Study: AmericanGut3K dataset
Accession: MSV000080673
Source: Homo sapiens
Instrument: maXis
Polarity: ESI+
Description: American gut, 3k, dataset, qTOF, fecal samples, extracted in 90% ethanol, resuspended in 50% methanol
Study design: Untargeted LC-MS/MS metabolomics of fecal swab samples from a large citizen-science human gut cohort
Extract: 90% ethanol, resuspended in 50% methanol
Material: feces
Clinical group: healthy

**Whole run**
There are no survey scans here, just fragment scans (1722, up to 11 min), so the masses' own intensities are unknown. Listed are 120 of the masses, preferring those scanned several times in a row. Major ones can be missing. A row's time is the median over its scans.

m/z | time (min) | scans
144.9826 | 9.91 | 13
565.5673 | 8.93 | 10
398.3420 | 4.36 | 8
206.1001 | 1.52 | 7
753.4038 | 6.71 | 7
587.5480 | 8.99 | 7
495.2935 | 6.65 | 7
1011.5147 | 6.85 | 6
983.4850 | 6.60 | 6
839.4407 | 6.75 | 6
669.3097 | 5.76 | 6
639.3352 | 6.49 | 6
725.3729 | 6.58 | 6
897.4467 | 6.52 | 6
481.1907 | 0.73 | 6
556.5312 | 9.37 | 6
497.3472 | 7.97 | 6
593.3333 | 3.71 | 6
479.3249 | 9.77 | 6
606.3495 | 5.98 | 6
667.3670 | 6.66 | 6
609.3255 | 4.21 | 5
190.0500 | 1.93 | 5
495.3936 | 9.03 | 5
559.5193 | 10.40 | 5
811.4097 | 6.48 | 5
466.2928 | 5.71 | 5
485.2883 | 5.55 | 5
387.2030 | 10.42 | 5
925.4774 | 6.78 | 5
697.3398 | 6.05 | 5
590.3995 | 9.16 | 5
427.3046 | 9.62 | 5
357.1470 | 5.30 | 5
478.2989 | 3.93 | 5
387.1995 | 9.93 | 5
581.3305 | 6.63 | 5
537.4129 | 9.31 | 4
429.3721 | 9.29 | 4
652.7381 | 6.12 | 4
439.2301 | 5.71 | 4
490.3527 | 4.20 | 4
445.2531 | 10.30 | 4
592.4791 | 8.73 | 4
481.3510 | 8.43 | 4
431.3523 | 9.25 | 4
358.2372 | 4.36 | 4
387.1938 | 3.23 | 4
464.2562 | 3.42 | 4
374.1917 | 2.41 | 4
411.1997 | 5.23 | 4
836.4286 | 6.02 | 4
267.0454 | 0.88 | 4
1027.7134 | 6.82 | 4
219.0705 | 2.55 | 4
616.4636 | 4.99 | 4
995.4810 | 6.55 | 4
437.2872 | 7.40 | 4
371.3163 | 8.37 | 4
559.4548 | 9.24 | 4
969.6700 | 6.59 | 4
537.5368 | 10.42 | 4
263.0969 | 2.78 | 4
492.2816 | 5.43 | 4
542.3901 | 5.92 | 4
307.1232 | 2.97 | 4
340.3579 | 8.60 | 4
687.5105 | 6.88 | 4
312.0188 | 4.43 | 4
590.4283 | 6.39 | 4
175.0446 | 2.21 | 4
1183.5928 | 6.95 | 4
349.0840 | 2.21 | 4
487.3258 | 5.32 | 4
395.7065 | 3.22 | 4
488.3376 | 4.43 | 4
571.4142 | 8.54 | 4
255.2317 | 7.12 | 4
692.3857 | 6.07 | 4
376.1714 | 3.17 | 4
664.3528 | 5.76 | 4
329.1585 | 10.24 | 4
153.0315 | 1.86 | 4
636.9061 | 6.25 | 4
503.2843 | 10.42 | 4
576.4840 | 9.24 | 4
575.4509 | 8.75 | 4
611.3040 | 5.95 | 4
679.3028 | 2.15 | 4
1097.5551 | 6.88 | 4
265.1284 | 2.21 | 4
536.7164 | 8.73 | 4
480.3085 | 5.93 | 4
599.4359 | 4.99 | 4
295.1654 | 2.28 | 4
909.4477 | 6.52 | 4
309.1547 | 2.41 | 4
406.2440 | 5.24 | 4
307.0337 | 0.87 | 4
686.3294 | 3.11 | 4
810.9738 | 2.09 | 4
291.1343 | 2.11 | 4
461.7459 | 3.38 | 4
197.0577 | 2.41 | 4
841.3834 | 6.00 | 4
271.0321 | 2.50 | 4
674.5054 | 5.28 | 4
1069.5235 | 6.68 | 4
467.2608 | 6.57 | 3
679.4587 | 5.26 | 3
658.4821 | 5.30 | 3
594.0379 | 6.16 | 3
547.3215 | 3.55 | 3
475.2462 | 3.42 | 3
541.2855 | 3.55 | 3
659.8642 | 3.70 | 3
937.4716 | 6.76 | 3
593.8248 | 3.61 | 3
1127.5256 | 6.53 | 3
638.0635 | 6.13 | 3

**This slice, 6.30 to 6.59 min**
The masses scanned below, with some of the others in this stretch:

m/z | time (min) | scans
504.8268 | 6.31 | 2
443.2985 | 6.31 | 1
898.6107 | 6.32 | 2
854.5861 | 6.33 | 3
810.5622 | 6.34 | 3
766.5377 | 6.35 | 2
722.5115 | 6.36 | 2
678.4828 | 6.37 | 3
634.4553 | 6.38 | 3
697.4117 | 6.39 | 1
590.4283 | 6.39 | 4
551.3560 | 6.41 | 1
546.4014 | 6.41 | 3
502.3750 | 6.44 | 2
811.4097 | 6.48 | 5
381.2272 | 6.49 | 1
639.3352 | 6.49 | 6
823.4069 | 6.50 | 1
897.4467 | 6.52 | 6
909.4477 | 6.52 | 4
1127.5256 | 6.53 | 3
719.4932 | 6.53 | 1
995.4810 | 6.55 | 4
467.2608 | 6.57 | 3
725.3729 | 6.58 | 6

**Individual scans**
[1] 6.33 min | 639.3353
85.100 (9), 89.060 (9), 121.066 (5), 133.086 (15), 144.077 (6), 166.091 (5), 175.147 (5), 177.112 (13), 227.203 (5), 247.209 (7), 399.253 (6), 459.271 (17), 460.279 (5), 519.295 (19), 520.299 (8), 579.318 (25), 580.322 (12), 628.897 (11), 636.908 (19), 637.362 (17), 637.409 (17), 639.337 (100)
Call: Tentative composition C31H52NaO12+. (p = 0.58).
Fragment ions:
  89.060 C4H9O2+
  175.147 C13H19+
  177.112 C8H17O4+
  459.271 C25H40NaO6+ loss of C6H12O6
  460.279 C25H41NaO6+•
  519.295 C29H43O8+
  579.318 C31H47O10+
  639.337 precursor

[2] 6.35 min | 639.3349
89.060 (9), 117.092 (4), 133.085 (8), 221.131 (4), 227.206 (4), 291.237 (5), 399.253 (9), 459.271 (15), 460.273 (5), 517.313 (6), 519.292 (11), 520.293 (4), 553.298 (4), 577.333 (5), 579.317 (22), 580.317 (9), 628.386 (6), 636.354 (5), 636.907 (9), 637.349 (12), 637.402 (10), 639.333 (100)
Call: Tentative composition C31H52NaO12+. (p = 0.60).
Fragment ions:
  89.060 C4H9O2+
  221.131 C17H17+
  459.271 C25H40NaO6+ loss of C6H12O6
  577.333 C30H50NaO9+ loss of CH2O3
  579.317 C31H47O10+
  580.317 C29H49NaO10+•
  639.333 precursor

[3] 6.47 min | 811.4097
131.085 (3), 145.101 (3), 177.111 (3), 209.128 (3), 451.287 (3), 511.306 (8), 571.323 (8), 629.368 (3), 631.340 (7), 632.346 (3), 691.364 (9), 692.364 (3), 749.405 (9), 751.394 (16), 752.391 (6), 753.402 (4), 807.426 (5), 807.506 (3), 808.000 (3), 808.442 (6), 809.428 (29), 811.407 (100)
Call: Tentative composition C39H64NaO16+. A better scan would help confirm this.

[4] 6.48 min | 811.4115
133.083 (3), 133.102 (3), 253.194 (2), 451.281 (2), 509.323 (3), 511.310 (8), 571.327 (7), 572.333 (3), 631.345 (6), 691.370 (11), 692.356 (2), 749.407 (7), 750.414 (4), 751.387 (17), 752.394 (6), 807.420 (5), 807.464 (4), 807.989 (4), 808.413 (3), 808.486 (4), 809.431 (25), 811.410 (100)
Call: Tentative composition C39H64NaO16+. A better scan would help confirm this. (p = 0.80).
Fragment ions:
  253.194 C19H25+
  451.281 C27H40NaO4+
  509.323 C30H46NaO5+
  511.310 C24H47O11+
  572.333 C31H49NaO8+•
  631.345 C33H52NaO10+ loss of C6H12O6
  691.370 C37H55O12+
  749.407 C38H62NaO13+ loss of CH2O3
  750.414 C38H63NaO13+•
  811.410 precursor

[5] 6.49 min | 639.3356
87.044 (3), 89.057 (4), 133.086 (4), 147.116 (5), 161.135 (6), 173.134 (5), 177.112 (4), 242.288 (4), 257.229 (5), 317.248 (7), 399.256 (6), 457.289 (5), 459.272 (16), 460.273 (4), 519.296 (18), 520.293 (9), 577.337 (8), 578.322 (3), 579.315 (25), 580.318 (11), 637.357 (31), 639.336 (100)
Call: Tentative composition C31H52NaO12+. A better scan would help confirm this. (p = 0.79).
Fragment ions:
  87.044 C4H7O2+
  147.116 C11H15+
  177.112 C8H17O4+
  317.248 C21H33O2+
  399.256 C18H39O9+
  457.289 C26H42NaO5+ loss of C5H10O7
  459.272 C25H40NaO6+ loss of C6H12O6
  519.296 C29H43O8+
  639.336 precursor

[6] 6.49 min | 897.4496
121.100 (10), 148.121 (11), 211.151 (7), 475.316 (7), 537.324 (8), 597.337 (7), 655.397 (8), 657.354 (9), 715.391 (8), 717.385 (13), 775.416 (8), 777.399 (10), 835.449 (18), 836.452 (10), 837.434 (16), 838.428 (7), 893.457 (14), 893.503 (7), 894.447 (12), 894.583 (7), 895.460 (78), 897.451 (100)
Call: Precursor loses C6H12O6 to 717.385. Fragments with one fitting formula: 121.100 C9H13+. No formula scored well. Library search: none.

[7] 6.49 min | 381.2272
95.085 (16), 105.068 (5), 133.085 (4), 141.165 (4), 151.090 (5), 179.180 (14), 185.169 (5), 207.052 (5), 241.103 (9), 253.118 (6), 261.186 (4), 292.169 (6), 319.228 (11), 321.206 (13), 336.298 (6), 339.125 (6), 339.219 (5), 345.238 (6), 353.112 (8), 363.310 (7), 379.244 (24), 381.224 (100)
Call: Tentative composition C19H34NaO6+. A better scan would help confirm this.

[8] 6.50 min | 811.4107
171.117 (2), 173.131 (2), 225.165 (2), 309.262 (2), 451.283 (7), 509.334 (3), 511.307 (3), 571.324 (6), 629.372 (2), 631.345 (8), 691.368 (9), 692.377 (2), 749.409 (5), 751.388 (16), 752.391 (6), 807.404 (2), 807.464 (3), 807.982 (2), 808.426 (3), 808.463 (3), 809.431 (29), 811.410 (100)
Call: Tentative composition C41H63O16+. A better scan would help confirm this. (p = 0.78).
Fragment ions:
  171.117 C13H15+
  173.131 C13H17+
  451.283 C29H39O4+
  509.334 C25H49O10+
  511.307 C31H43O6+
  571.324 C33H47O8+
  629.372 C29H57O14+ loss of C12H6O2
  631.345 C35H51O10+ loss of C6H12O6
  691.368 C37H55O12+ loss of C4H8O4
  749.409 C40H61O13+ loss of CH2O3
  751.388 C39H59O14+ loss of C2H4O2
  811.410 precursor
Possible structures for C41H62O16 [M+H]+ (probability):
  CCOCC1C2(C)CCC3C(C)(C(OC(C)=O)C(OC(C)=O)C4(C)C3(O)CC(C)C3OC34C(=O)OC)C2C(OC(C)=O)C(OC(C)=O)C1(COC)C(C)OC(C)=O 0.08
  CCOCC1(C(C)OC(C)=O)C(OC(C)=O)C(OC(C)=O)C2C(C)(CCC3C2(C)C(OC(C)=O)C(OC(C)=O)C2(C)C3(O)CC(C)C3OC32C(=O)OC)C1COC 0.07
  other 0.85

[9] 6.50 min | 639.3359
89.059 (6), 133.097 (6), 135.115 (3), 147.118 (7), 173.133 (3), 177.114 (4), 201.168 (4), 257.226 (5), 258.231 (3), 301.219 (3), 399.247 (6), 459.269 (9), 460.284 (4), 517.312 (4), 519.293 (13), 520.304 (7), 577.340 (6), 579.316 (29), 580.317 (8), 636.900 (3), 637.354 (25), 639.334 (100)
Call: Tentative composition C31H52NaO12+. A better scan would help confirm this. (p = 0.79).
Fragment ions:
  89.059 C4H9O2+
  173.133 C13H17+
  257.226 C19H29+
  399.247 C23H36NaO4+
  459.269 C25H40NaO6+ loss of C6H12O6
  520.304 C29H44O8+•
  639.334 precursor

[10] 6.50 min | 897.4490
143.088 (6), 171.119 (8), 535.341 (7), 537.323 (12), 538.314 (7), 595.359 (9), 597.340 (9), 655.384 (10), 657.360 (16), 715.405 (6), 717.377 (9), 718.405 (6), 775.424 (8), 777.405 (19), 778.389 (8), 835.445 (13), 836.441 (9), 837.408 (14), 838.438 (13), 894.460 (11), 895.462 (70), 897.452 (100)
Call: No formula scored well. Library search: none.

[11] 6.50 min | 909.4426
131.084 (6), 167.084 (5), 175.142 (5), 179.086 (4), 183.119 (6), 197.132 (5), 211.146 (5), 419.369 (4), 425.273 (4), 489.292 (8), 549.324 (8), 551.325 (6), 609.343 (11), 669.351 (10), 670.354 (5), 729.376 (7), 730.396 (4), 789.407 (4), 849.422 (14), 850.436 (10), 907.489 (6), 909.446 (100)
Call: Tentative composition C44H70NaO18+. (p = 0.60).
Fragment ions:
  131.084 C10H11+
  167.084 C13H11+
  179.086 C14H11+
  197.132 C15H17+
  419.369 C31H47+
  425.273 C20H41O9+
  489.292 C21H45O12+
  669.351 C27H57O18+
  729.376 C38H58NaO12+ loss of C6H12O6
  789.407 C42H61O14+
  849.422 C42H66NaO16+ loss of C2H4O2
  909.446 precursor

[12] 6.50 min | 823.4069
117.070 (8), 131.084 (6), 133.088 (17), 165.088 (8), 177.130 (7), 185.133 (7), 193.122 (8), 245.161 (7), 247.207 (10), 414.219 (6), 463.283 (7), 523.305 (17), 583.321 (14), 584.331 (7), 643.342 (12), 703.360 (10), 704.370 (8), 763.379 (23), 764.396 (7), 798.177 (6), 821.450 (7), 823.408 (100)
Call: Tentative composition C40H64NaO16+.

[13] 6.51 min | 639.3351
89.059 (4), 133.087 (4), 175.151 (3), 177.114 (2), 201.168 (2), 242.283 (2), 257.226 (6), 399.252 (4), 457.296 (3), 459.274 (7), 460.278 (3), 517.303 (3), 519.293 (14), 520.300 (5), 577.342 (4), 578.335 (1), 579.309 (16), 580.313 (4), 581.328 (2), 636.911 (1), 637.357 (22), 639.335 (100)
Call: Tentative composition C31H52NaO12+. A better scan would help confirm this.

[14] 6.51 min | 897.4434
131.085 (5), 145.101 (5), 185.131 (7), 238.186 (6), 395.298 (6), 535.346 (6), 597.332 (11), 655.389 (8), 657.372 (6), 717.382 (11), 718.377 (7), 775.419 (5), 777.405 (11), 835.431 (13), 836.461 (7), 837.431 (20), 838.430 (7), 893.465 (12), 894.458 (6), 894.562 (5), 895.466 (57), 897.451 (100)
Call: Precursor loses C6H12O6 to 717.382. Fragments with one fitting formula: 145.101 C11H13+, 131.085 C10H11+. No formula scored well. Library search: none.

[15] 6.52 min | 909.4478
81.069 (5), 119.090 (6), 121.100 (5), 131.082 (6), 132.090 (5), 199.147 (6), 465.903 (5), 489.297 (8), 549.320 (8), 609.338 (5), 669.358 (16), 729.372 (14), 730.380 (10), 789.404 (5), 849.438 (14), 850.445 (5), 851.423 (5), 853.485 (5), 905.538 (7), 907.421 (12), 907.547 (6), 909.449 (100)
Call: Tentative composition C44H70NaO18+. A better scan would help confirm this. (p = 0.78).
Fragment ions:
  81.069 C6H9+
  121.100 C9H13+
  199.147 C15H19+
  549.320 C32H46NaO6+
  609.338 C34H50NaO8+
  669.358 C36H54NaO10+
  729.372 C36H57O15+ loss of C8H13NaO3
  909.449 precursor

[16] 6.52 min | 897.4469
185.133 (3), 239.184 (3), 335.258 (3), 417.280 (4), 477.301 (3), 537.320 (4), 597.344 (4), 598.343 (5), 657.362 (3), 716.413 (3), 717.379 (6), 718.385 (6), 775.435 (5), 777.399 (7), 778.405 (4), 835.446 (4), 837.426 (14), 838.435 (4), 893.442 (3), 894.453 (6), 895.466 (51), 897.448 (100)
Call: Tentative composition C43H70NaO18+. A better scan would help confirm this.

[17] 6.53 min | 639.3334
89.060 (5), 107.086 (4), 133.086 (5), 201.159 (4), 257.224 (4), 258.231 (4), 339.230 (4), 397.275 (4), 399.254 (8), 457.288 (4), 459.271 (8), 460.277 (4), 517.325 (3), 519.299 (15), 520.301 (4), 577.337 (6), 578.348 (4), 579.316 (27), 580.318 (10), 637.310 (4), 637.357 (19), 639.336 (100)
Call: Tentative composition C31H52NaO12+. A better scan would help confirm this. (p = 0.79).
Fragment ions:
  89.060 C4H9O2+
  107.086 C8H11+
  459.271 C25H40NaO6+ loss of C6H12O6
  460.277 C25H41NaO6+•
  639.336 precursor

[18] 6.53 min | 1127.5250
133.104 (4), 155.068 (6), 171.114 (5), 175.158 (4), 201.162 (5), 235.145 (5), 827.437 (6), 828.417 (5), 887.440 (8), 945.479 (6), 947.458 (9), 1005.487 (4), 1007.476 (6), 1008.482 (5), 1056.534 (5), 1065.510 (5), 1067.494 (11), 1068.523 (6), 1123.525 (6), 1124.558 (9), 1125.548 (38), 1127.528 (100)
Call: Tentative composition C53H84NaO24+. (p = 0.58).
Fragment ions:
  155.068 C6H12NaO3+
  947.458 C47H72NaO18+ loss of C6H12O6
  1008.482 C49H77NaO20+•
  1067.494 C51H80NaO22+ loss of C2H4O2
  1127.528 precursor

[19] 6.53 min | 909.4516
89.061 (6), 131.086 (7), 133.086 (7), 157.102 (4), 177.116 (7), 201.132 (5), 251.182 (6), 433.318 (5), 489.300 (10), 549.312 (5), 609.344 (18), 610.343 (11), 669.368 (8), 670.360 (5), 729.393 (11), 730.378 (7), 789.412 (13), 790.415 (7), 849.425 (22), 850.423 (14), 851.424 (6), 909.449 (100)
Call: Tentative composition C44H70NaO18+. A better scan would help confirm this. (p = 0.79).
Fragment ions:
  131.086 C10H11+
  549.312 C23H49O14+
  610.343 C34H51NaO8+•
  730.378 C36H58O15+•
  790.415 C42H62O14+•
  909.449 precursor

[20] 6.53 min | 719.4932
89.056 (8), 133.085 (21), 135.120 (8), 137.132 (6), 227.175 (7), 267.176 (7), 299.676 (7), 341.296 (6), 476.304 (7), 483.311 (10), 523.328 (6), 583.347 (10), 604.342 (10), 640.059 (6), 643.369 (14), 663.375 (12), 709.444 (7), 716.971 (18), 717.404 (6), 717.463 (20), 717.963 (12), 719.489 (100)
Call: Tentative composition C36H72NaO12+. Another ion of the same compound would help confirm this.

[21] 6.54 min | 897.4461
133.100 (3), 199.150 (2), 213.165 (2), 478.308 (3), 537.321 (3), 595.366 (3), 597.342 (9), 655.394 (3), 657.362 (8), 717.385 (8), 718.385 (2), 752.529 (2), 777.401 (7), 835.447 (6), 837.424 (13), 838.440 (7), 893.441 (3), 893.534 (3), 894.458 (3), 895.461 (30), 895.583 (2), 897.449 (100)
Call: Tentative composition C43H70NaO18+. A better scan would help confirm this. (p = 0.71).
Fragment ions:
  537.321 C24H50NaO11+
  835.447 C42H68NaO15+ loss of CH2O3
  897.449 precursor

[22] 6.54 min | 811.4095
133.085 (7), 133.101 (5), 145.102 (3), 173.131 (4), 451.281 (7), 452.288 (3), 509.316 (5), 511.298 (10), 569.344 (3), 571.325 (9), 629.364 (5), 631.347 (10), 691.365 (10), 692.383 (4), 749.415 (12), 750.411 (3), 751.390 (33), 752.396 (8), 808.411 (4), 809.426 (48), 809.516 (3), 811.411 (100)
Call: Tentative composition C39H64NaO16+. A better scan would help confirm this. (p = 0.76).
Fragment ions:
  145.102 C11H13+
  173.131 C13H17+
  451.281 C27H40NaO4+
  569.344 C32H50NaO7+
  571.325 C31H48NaO8+
  631.347 C33H52NaO10+ loss of C6H12O6
  811.411 precursor

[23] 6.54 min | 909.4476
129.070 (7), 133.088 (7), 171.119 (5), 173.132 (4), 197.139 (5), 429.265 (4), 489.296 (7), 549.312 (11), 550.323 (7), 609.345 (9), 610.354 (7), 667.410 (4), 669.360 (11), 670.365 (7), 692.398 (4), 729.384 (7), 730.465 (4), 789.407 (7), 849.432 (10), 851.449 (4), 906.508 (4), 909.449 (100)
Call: Tentative composition C44H70NaO18+. A better scan would help confirm this. (p = 0.82).
Fragment ions:
  129.070 C10H9+
  173.132 C13H17+
  429.265 C26H37O5+
  549.312 C23H49O14+
  550.323 C32H47NaO6+•
  669.360 C36H54NaO10+
  670.365 C36H55NaO10+•
  789.407 C42H61O14+
  909.449 precursor

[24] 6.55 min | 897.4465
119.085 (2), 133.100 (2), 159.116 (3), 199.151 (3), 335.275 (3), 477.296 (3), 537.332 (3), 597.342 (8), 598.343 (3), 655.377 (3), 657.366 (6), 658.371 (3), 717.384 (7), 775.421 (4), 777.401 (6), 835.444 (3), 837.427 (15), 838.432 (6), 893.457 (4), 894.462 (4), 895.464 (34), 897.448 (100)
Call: Tentative composition C43H70NaO18+. A better scan would help confirm this. (p = 0.71).
Fragment ions:
  119.085 C9H11+
  159.116 C12H15+
  655.377 C36H56NaO9+
  835.444 C42H68NaO15+ loss of CH2O3
  897.448 precursor

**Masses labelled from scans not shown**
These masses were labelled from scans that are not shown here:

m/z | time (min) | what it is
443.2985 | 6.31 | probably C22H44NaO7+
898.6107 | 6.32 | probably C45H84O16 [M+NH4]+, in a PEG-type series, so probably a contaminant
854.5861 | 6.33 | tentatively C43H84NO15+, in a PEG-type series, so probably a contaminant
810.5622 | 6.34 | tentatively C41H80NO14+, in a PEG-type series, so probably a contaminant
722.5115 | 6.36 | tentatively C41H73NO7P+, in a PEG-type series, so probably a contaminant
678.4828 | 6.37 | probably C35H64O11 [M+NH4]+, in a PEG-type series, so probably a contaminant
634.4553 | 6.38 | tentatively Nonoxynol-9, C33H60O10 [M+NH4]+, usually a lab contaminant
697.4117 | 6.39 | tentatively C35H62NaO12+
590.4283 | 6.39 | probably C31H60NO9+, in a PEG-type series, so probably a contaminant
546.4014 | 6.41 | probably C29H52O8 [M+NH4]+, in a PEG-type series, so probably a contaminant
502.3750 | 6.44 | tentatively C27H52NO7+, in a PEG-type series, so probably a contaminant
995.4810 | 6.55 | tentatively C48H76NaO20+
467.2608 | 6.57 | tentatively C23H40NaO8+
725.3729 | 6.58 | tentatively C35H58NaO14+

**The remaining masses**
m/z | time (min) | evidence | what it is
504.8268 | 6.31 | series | probably a PEG-type polymer or detergent, in a series 44.026 Da apart in neutral mass
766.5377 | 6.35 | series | probably a PEG-type polymer or detergent, in a series 44.026 Da apart in neutral mass
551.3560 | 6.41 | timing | probably [M+Na]+ of the molecule that gives 546.4014 (C29H52O8), in a PEG-type series, so probably a contaminant
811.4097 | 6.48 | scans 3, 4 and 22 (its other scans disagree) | tentatively C39H64NaO16+
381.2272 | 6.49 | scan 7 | tentatively C19H34NaO6+
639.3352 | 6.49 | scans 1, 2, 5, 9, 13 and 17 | tentatively C31H52NaO12+
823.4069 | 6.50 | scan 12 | tentatively C40H64NaO16+
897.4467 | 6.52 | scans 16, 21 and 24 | tentatively C43H70NaO18+
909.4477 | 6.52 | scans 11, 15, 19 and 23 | tentatively C44H70NaO18+
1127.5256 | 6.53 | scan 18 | tentatively C53H84NaO24+
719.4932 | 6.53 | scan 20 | tentatively C36H72NaO12+

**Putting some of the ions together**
- At 6.41 min, 2 masses probably come from one molecule, C29H52O8, in a PEG-type series, so probably a contaminant: 546.4014 [M+NH4]+ and 551.3560 [M+Na]+.